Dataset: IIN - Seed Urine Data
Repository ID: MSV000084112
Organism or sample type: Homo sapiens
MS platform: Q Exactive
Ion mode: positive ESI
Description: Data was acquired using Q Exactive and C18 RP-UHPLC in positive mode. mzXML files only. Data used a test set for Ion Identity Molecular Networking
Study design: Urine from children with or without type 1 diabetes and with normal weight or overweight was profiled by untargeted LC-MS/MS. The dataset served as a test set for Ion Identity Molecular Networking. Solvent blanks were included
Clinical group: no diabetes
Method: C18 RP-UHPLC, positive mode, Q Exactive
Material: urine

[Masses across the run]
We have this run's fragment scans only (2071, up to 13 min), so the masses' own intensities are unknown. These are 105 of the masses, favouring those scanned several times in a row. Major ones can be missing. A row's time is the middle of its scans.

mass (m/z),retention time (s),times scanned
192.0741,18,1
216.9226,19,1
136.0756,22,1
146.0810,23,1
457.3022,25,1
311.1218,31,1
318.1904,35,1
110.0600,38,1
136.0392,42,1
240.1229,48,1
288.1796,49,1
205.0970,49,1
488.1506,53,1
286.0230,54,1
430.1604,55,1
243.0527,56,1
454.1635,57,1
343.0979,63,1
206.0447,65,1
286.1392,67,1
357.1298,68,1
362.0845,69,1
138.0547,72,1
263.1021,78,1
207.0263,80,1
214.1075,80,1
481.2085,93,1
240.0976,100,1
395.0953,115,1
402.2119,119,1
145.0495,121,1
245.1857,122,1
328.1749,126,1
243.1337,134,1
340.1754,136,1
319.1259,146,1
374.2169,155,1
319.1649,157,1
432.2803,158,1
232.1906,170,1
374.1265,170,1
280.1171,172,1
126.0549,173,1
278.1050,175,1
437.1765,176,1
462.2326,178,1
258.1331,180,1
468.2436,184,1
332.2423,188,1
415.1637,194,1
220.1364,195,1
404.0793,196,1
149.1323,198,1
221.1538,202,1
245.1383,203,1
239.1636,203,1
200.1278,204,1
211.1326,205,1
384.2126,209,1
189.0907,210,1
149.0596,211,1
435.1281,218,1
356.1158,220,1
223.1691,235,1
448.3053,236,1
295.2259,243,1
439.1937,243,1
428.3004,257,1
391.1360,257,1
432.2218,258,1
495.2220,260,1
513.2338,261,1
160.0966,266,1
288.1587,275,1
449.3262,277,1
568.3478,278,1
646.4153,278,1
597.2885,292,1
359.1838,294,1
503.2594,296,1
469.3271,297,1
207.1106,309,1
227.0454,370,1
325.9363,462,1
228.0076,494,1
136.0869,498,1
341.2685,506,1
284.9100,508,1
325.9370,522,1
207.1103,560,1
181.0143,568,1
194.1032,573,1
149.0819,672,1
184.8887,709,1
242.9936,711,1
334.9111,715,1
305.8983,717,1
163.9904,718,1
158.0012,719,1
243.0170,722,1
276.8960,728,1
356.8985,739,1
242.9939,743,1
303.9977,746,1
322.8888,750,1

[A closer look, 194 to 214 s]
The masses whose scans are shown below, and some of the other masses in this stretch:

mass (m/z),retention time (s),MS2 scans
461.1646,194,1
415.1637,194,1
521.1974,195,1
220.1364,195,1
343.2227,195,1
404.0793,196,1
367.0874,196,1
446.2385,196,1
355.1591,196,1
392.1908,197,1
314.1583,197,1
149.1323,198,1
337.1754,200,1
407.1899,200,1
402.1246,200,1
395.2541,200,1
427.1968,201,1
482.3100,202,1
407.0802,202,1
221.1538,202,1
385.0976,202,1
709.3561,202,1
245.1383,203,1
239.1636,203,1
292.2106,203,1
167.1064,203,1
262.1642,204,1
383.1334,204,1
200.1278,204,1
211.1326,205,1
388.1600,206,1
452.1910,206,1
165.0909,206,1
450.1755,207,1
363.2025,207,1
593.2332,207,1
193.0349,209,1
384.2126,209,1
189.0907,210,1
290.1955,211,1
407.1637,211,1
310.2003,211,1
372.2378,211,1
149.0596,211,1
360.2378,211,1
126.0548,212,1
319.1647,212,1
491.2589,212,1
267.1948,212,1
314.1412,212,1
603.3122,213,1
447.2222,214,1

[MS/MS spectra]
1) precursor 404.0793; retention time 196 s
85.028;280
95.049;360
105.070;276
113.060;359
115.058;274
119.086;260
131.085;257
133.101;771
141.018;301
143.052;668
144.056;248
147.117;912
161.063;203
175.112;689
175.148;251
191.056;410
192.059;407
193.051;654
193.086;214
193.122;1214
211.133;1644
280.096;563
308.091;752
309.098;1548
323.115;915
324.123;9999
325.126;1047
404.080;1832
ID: Ion formula probably C19H18NO7S+. (p = 0.80).
Peaks:
- m/z 133.101 C10H13+
- m/z 143.052 C7H11OS+
- m/z 191.056 C7H11O6+
- m/z 280.096 C17H14NO3+ (C2H4O4S lost)
- m/z 308.091 C18H14NO4+ (CH4O3S lost)
- m/z 309.098 C18H15NO4+•
- m/z 324.123 C19H18NO4+ (SO3 lost)
- m/z 404.080 precursor

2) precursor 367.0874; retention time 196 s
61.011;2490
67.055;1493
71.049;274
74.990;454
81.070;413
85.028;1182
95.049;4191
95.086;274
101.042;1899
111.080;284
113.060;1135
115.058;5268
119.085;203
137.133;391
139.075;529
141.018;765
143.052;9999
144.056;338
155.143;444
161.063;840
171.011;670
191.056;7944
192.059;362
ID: Ranked ion formulas (unconfirmed): C14H23O7S2+, score 0.08. Precursor loses C6H8O6 to 191.056. Small ions: 113.060 C6H9O2+, 95.049 C6H7O+, 85.028 C4H5O2+, 67.055 C5H7+.

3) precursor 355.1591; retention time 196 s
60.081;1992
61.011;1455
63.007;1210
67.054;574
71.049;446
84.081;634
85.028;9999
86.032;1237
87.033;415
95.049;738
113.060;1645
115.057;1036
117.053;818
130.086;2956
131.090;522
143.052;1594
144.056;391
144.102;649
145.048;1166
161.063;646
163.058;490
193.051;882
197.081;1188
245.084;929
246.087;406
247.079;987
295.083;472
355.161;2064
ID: Small ions: 144.102 C7H14NO2+, 130.086 C6H12NO2+, 113.060 C6H9O2+, 95.049 C6H7O+, 85.028 C4H5O2+, 84.081 C5H10N+, 67.054 C5H7+, 60.081 C3H10N+.

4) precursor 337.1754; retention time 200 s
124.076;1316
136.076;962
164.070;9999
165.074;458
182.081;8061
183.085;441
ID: Ranked ion formulas (unconfirmed): C17H25N2O5+, score 0.66. If right, neutral C17H24N2O5, [M+H]+. Assuming C17H25N2O5+: peaks explained: 182.081 C9H12NO3+, 164.070 C9H10NO2+, 136.076 C8H10NO+, 124.076 C7H10NO+.

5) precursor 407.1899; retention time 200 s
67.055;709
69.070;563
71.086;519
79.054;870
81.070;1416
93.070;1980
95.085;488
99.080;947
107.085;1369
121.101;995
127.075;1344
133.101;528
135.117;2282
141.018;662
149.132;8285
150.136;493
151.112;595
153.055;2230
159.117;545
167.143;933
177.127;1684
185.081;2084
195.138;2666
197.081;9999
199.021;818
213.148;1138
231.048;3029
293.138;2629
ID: Ion C18H31O10+, likely [M+H]+ of C18H30O10; structure open. (p = 0.85).
Peaks:
- m/z 67.055 C5H7+
- m/z 69.070 C5H9+
- m/z 71.086 C5H11+
- m/z 79.054 C6H7+
- m/z 81.070 C6H9+
- m/z 93.070 C7H9+
- m/z 95.085 C7H11+
- m/z 99.080 C6H11O+
- m/z 107.085 C8H11+
- m/z 121.101 C9H13+
- m/z 127.075 C7H11O2+
- m/z 133.101 C10H13+
- m/z 135.117 C10H15+
- m/z 141.018 C6H5O4+
- m/z 149.132 C11H17+
- m/z 151.112 C10H15O+
- m/z 153.055 C8H9O3+
- m/z 159.117 C12H15+
- m/z 167.143 C11H19O+
- m/z 177.127 C12H17O+
- m/z 185.081 C9H13O4+
- m/z 195.138 C12H19O2+
- m/z 197.081 C10H13O4+
- m/z 213.148 C12H21O3+ (C6H10O7 lost)
- m/z 293.138 C16H21O5+

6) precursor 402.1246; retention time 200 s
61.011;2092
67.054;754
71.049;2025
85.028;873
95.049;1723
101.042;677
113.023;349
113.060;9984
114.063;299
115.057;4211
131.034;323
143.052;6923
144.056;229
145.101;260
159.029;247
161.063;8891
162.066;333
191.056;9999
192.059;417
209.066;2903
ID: Ranked ion formulas (unconfirmed): C14H28NO8S2+, score 0.42. Small ions: 113.060 C6H9O2+, 95.049 C6H7O+, 85.028 C4H5O2+, 71.049 C4H7O+, 67.054 C5H7+.

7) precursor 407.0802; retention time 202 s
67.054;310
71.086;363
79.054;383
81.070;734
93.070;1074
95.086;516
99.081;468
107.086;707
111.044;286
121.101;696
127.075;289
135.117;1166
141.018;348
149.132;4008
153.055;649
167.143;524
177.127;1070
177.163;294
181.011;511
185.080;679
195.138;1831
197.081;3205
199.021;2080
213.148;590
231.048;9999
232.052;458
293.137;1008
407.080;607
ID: Ranked ion formulas (unconfirmed): C13H20NaO13+, score 0.14; C19H19O8S+, score 0.09. Precursor loses C6H8O6 to 231.048. Small ions: 167.143 C11H19O+, 153.055 C8H9O3+, 149.132 C11H17+, 135.117 C10H15+, 121.101 C9H13+, 107.086 C8H11+, 95.086 C7H11+, 93.070 C7H9+, 81.070 C6H9+.

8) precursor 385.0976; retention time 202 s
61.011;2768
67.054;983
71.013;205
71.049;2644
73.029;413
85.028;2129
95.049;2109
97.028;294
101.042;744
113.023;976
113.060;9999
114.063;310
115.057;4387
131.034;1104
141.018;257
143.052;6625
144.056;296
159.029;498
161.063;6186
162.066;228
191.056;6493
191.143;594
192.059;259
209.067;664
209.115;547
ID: Ranked ion formulas (unconfirmed): C14H25O8S2+, score 0.22. Small ions: 113.060 C6H9O2+, 113.023 C5H5O3+, 95.049 C6H7O+, 85.028 C4H5O2+, 71.049 C4H7O+, 67.054 C5H7+.

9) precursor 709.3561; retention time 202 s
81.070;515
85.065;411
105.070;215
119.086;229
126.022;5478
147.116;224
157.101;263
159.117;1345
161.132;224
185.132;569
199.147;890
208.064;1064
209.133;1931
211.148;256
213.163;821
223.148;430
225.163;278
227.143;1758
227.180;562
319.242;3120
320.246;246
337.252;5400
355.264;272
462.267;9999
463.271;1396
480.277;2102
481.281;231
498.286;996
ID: Ion formula probably C32H57N2O13S+. (p = 0.67).
Peaks:
- m/z 81.070 C6H9+
- m/z 85.065 C5H9O+
- m/z 126.022 C2H8NO3S+
- m/z 159.117 C12H15+
- m/z 185.132 C14H17+
- m/z 199.147 C15H19+
- m/z 208.064 C7H14NO4S+
- m/z 213.163 C16H21+
- m/z 227.143 C16H19O+
- m/z 227.180 C17H23+
- m/z 480.277 C26H42NO5S+

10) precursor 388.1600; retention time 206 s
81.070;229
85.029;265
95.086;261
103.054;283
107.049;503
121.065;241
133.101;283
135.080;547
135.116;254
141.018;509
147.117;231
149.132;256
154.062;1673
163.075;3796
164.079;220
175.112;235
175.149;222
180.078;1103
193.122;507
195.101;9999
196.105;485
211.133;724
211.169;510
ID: Ion C17H26NO9+, likely [M+NH4]+ of C17H22O9; structure open. (p = 0.98). Class: Organooxygen compounds.
Candidates for C17H22O9 [M+NH4]+, with the chance of each:
- C=CCc1cc(OC)c(OC2OC(C(=O)O)C(O)C(O)C2O)c(OC)c1 (in silico): 0.16
- C=CCc1cc(OC)c(OC)c(OC2OC(C(=O)O)C(O)C(O)C2O)c1 (in silico): 0.04
- something else: 0.80
Peaks:
- m/z 107.049 C7H7O+
- m/z 135.080 C9H11O+
- m/z 141.018 C6H5O4+
- m/z 154.062 C8H10O3+•
- m/z 163.075 C10H11O2+
- m/z 180.078 C10H12O3+•
- m/z 193.122 C12H17O2+ (C5H9NO7 lost)
- m/z 195.101 C11H15O3+ (C6H11NO6 lost)
- m/z 211.133 C12H19O3+ (C5H7NO6 lost)
- m/z 211.169 C13H23O2+ (C4H3NO7 lost)

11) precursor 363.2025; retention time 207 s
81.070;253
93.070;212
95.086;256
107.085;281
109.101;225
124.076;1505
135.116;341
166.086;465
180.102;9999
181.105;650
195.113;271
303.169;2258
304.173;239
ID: Ion formula probably C18H27N4O4+. (p = 0.65).
Peaks:
- m/z 124.076 C7H10NO+
- m/z 166.086 C9H12NO2+ (C9H15N3O2 lost)
- m/z 180.102 C10H14NO2+ (C8H13N3O2 lost)
- m/z 303.169 C17H23N2O3+ (CH4N2O lost)

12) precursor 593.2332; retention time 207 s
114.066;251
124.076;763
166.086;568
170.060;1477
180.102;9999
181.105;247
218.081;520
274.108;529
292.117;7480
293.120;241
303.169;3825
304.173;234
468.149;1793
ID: Ranked ion formulas (unconfirmed): C28H37N2O12+, score 0.15. Small ions: 124.076 C7H10NO+.

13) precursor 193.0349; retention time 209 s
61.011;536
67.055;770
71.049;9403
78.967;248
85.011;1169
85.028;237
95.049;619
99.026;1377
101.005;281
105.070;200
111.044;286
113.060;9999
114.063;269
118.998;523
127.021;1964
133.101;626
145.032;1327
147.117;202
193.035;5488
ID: Ion formula probably C7H13O2S2+. (p = 0.66).
Peaks:
- m/z 61.011 C2H5S+ (C5H8O2S lost)
- m/z 67.055 C5H7+ (C2H6O2S2 lost)
- m/z 71.049 C4H7O+ (C3H6OS2 lost)
- m/z 85.011 C4H5S+ (C3H8O2S lost)
- m/z 95.049 C6H7O+
- m/z 99.026 C5H7S+ (C2H6O2S lost)
- m/z 113.060 C6H9O2+ (CH4S2 lost)
- m/z 118.998 C4H7S2+ (C3H6O2 lost)
- m/z 127.021 C6H7OS+
- m/z 145.032 C6H9O2S+ (CH4S lost)
- m/z 193.035 precursor

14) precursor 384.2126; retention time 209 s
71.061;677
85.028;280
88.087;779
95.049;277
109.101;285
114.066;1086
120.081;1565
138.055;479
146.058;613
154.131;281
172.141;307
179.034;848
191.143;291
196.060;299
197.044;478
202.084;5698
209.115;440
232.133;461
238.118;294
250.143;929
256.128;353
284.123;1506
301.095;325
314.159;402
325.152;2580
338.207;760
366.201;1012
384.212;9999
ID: Ion formula probably C18H30N3O6+. (p = 0.59).
Peaks:
- m/z 71.061 C3H7N2+
- m/z 85.028 C4H5O2+
- m/z 88.087 C3H10N3+
- m/z 95.049 C6H7O+
- m/z 109.101 C8H13+
- m/z 114.066 C4H8N3O+
- m/z 120.081 C8H10N+
- m/z 138.055 C7H8NO2+
- m/z 179.034 C9H7O4+
- m/z 191.143 C13H19O+ (C5H11N3O5 lost)
- m/z 196.060 C9H10NO4+ (C9H20N2O2 lost)
- m/z 197.044 C9H9O5+ (C9H21N3O lost)
- m/z 232.133 C14H18NO2+ (C4H12N2O4 lost)
- m/z 238.118 C11H16N3O3+ (C7H14O3 lost)
- m/z 250.143 C14H20NO3+ (C4H10N2O3 lost)
- m/z 256.128 C11H18N3O4+ (C7H12O2 lost)
- m/z 284.123 C12H18N3O5+ (C6H12O lost)
- m/z 314.159 C15H24NO6+ (C3H6N2 lost)
- m/z 325.152 C16H23NO6+•
- m/z 338.207 C17H28N3O4+ (CH2O2 lost)
- m/z 366.201 C18H28N3O5+ (H2O lost)
- m/z 384.212 precursor

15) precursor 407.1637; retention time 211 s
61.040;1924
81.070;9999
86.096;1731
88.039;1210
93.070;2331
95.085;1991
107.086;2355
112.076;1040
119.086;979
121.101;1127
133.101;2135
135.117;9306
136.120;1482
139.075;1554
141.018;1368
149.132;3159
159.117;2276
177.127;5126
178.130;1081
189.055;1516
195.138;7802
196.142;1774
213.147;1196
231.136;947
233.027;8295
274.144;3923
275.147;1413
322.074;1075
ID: Ion C20H27N2O5S+, likely [M+H]+ of C20H26N2O5S; structure open. (p = 0.86). Class: Carboxylic acids and derivatives. This scan alone may not settle the call.
Peaks:
- m/z 81.070 C6H9+
- m/z 86.096 C5H12N+
- m/z 88.039 C3H6NO2+
- m/z 93.070 C7H9+
- m/z 95.085 C7H11+
- m/z 107.086 C8H11+
- m/z 112.076 C6H10NO+
- m/z 119.086 C9H11+
- m/z 121.101 C9H13+
- m/z 133.101 C10H13+
- m/z 135.117 C10H15+
- m/z 139.075 C8H11O2+
- m/z 141.018 C6H5O4+
- m/z 149.132 C11H17+
- m/z 159.117 C12H15+
- m/z 177.127 C12H17O+
- m/z 189.055 C11H9O3+
- m/z 195.138 C12H19O2+
- m/z 233.027 C12H9O3S+ (C8H18N2O2 lost)
- m/z 274.144 C16H20NO3+ (C4H7NO2S lost)
- m/z 322.074 C15H16NO5S+ (C5H11N lost)

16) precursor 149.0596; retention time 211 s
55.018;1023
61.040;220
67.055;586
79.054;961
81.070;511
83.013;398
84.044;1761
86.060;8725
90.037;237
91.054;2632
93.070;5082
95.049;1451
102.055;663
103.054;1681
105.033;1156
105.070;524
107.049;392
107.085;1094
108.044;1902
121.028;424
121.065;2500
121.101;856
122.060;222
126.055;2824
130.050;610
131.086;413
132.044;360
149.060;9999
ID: The ion is C9H9O2+. (p = 0.99).
Peaks:
- m/z 55.018 C3H3O+ (C6H6O lost)
- m/z 67.055 C5H7+ (C4H2O2 lost)
- m/z 79.054 C6H7+ (C3H2O2 lost)
- m/z 83.013 C4H3O2+ (C5H6 lost)
- m/z 91.054 C7H7+ (C2H2O2 lost)
- m/z 93.070 C7H9+ (C2O2 lost)
- m/z 95.049 C6H7O+ (C3H2O lost)
- m/z 103.054 C8H7+ (CH2O2 lost)
- m/z 105.033 C7H5O+ (C2H4O lost)
- m/z 105.070 C8H9+ (CO2 lost)
- m/z 107.049 C7H7O+ (C2H2O lost)
- m/z 121.028 C7H5O2+ (C2H4 lost)
- m/z 121.065 C8H9O+ (CO lost)
- m/z 149.060 precursor

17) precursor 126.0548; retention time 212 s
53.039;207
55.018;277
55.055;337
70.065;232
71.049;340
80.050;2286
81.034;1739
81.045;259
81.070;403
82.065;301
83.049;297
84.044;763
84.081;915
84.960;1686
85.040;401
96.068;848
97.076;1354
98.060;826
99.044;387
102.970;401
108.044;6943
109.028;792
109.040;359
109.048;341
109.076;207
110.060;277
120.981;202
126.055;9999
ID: Ion C6H8NO2+, likely [M+H]+ of C6H7NO2; structure open. (p = 0.87).
Peaks:
- m/z 55.055 C4H7+ (C2HNO2 lost)
- m/z 71.049 C4H7O+ (C2HNO lost)
- m/z 80.050 C5H6N+ (CH2O2 lost)
- m/z 81.034 C5H5O+ (CH3NO lost)
- m/z 82.065 C5H8N+ (CO2 lost)
- m/z 83.049 C5H7O+ (HNCO lost)
- m/z 84.044 C4H6NO+ (C2H2O lost)
- m/z 98.060 C5H8NO+ (CO lost)
- m/z 99.044 C5H7O2+ (HCN lost)
- m/z 108.044 C6H6NO+ (H2O lost)
- m/z 109.028 C6H5O2+ (NH3 lost)
- m/z 126.055 precursor

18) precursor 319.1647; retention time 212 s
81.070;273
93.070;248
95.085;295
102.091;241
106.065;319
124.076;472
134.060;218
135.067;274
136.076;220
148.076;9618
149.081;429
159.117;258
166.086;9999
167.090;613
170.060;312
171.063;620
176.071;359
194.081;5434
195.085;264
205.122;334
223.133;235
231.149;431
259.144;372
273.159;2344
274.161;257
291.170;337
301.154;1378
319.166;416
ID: Ion C17H23N2O4+, likely [M+H]+ of C17H22N2O4; structure open. (p = 0.93).
Peaks:
- m/z 124.076 C7H10NO+ (C10H13NO3 lost)
- m/z 148.076 C9H10NO+ (C8H13NO3 lost)
- m/z 166.086 C9H12NO2+ (C8H11NO2 lost)
- m/z 194.081 C10H12NO3+ (C7H11NO lost)
- m/z 231.149 C14H19N2O+ (C3H4O3 lost)
- m/z 273.159 C16H21N2O2+ (CH2O2 lost)
- m/z 301.154 C17H21N2O3+ (H2O lost)
- m/z 319.166 precursor

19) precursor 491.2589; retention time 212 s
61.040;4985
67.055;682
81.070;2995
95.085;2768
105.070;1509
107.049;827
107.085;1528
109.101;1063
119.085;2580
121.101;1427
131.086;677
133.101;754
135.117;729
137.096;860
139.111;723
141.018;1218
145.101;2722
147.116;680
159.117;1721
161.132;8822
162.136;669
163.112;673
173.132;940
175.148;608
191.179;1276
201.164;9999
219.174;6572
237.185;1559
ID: Ion formula probably C22H39N2O10+. Another ion of the same compound would help confirm this. (p = 0.56).
Peaks:
- m/z 67.055 C5H7+
- m/z 81.070 C6H9+
- m/z 95.085 C7H11+
- m/z 105.070 C8H9+
- m/z 107.049 C7H7O+
- m/z 107.085 C8H11+
- m/z 109.101 C8H13+
- m/z 119.085 C9H11+
- m/z 121.101 C9H13+
- m/z 131.086 C10H11+
- m/z 133.101 C10H13+
- m/z 135.117 C10H15+
- m/z 137.096 C9H13O+
- m/z 139.111 C9H15O+
- m/z 141.018 C6H5O4+
- m/z 145.101 C11H13+
- m/z 147.116 C11H15+
- m/z 159.117 C12H15+
- m/z 161.132 C12H17+
- m/z 163.112 C11H15O+
- m/z 173.132 C13H17+
- m/z 175.148 C13H19+
- m/z 191.179 C14H23+
- m/z 201.164 C15H21+
- m/z 219.174 C15H23O+
- m/z 237.185 C15H25O2+

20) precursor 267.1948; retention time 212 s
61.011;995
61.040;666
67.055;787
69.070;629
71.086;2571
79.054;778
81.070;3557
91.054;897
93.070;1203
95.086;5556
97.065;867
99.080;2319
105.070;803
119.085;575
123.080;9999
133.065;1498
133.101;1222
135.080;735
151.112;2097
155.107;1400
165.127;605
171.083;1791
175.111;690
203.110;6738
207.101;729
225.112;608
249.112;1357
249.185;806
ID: The ion is C16H27O3+. (p = 0.99).
Peaks:
- m/z 67.055 C5H7+
- m/z 69.070 C5H9+ (C11H18O3 lost)
- m/z 71.086 C5H11+ (C11H16O3 lost)
- m/z 79.054 C6H7+ (C10H20O3 lost)
- m/z 81.070 C6H9+ (C10H18O3 lost)
- m/z 91.054 C7H7+ (C9H20O3 lost)
- m/z 93.070 C7H9+ (C9H18O3 lost)
- m/z 95.086 C7H11+ (C9H16O3 lost)
- m/z 97.065 C6H9O+ (C10H18O2 lost)
- m/z 99.080 C6H11O+ (C10H16O2 lost)
- m/z 105.070 C8H9+ (C8H18O3 lost)
- m/z 119.085 C9H11+ (C7H16O3 lost)
- m/z 123.080 C8H11O+ (C8H16O2 lost)
- m/z 133.065 C9H9O+
- m/z 133.101 C10H13+ (C6H14O3 lost)
- m/z 135.080 C9H11O+ (C7H16O2 lost)
- m/z 151.112 C10H15O+ (C6H12O2 lost)
- m/z 155.107 C9H15O2+ (C7H12O lost)
- m/z 165.127 C11H17O+ (C5H10O2 lost)
- m/z 249.185 C16H25O2+ (H2O lost)

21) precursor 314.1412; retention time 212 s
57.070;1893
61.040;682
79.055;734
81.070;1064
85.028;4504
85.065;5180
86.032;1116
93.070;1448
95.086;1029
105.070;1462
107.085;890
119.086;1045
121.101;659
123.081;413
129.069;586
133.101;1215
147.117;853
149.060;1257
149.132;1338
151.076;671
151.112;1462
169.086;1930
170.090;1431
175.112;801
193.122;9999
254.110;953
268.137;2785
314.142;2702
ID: Ion formula probably C15H24NO4S+. This scan alone may not settle the call. (p = 0.74).
Peaks:
- m/z 57.070 C4H9+
- m/z 79.055 C6H7+
- m/z 81.070 C6H9+
- m/z 85.028 C4H5O2+
- m/z 85.065 C5H9O+
- m/z 93.070 C7H9+
- m/z 95.086 C7H11+
- m/z 105.070 C8H9+
- m/z 107.085 C8H11+
- m/z 119.086 C9H11+ (C6H13NO4S lost)
- m/z 121.101 C9H13+ (C6H11NO4S lost)
- m/z 123.081 C8H11O+ (C7H13NO3S lost)
- m/z 129.069 C10H9+
- m/z 133.101 C10H13+ (C5H11NO4S lost)
- m/z 147.117 C11H15+ (C4H9NO4S lost)
- m/z 149.060 C9H9O2+ (C6H15NO2S lost)
- m/z 149.132 C11H17+ (C4H7NO4S lost)
- m/z 151.076 C9H11O2+ (C6H13NO2S lost)
- m/z 151.112 C10H15O+ (C5H9NO3S lost)
- m/z 169.086 C9H13O3+ (C6H11NOS lost)
- m/z 175.112 C12H15O+ (C3H9NO3S lost)
- m/z 193.122 C12H17O2+ (C3H7NO2S lost)
- m/z 268.137 C14H22NO2S+ (CH2O2 lost)
- m/z 314.142 precursor

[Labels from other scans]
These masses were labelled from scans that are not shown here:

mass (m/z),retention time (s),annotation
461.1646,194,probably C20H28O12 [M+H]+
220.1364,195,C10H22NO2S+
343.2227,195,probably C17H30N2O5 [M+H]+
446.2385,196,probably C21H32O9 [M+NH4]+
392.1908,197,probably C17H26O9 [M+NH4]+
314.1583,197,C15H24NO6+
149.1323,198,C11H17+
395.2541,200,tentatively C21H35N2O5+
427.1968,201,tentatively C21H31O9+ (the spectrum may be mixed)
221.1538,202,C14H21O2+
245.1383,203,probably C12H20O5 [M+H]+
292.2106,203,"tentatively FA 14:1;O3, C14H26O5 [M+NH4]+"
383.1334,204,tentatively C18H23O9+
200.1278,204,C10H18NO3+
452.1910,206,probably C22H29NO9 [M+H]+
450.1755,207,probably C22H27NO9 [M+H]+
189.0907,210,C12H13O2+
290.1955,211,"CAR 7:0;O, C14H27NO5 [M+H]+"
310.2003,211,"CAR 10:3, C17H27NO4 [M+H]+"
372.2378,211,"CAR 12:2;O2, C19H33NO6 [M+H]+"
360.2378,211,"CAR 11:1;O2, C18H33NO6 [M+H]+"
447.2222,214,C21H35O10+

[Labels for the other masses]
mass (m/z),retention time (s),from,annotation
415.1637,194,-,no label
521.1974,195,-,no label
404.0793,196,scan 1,tentatively C19H18NO7S+
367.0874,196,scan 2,no label
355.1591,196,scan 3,no label
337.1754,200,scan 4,no label
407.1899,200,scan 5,probably C18H30O10 [M+H]+
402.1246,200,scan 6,no label
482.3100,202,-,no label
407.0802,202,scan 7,no label
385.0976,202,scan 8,no label
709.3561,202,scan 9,tentatively C32H57N2O13S+
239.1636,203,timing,probably [M+H-2H2O]+ of the molecule that gives 292.2106 (tentatively FA 14:1;O3)
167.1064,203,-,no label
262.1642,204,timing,probably [M+NH4]+ of the molecule that gives 245.1383 (C12H20O5)
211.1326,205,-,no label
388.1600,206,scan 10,probably C17H22O9 [M+NH4]+
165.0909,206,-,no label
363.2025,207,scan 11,tentatively C18H27N4O4+
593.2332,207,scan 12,no label
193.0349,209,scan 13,tentatively C7H13O2S2+
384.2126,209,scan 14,tentatively C18H30N3O6+
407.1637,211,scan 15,probably C20H26N2O5S [M+H]+
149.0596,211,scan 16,C9H9O2+
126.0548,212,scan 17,probably C6H7NO2 [M+H]+
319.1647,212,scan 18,probably C17H22N2O4 [M+H]+
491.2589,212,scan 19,tentatively C22H39N2O10+
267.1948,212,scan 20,C16H27O3+
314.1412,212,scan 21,tentatively C15H24NO4S+
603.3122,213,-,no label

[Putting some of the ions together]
- At 203 s, 2 masses probably come from one molecule, C12H20O5: 245.1383 [M+H]+ and 262.1642 [M+NH4]+.
- At 203 s, 2 masses probably come from one molecule, tentatively FA 14:1;O3 (C14H26O5): 292.2106 [M+NH4]+ and 239.1636 [M+H-2H2O]+.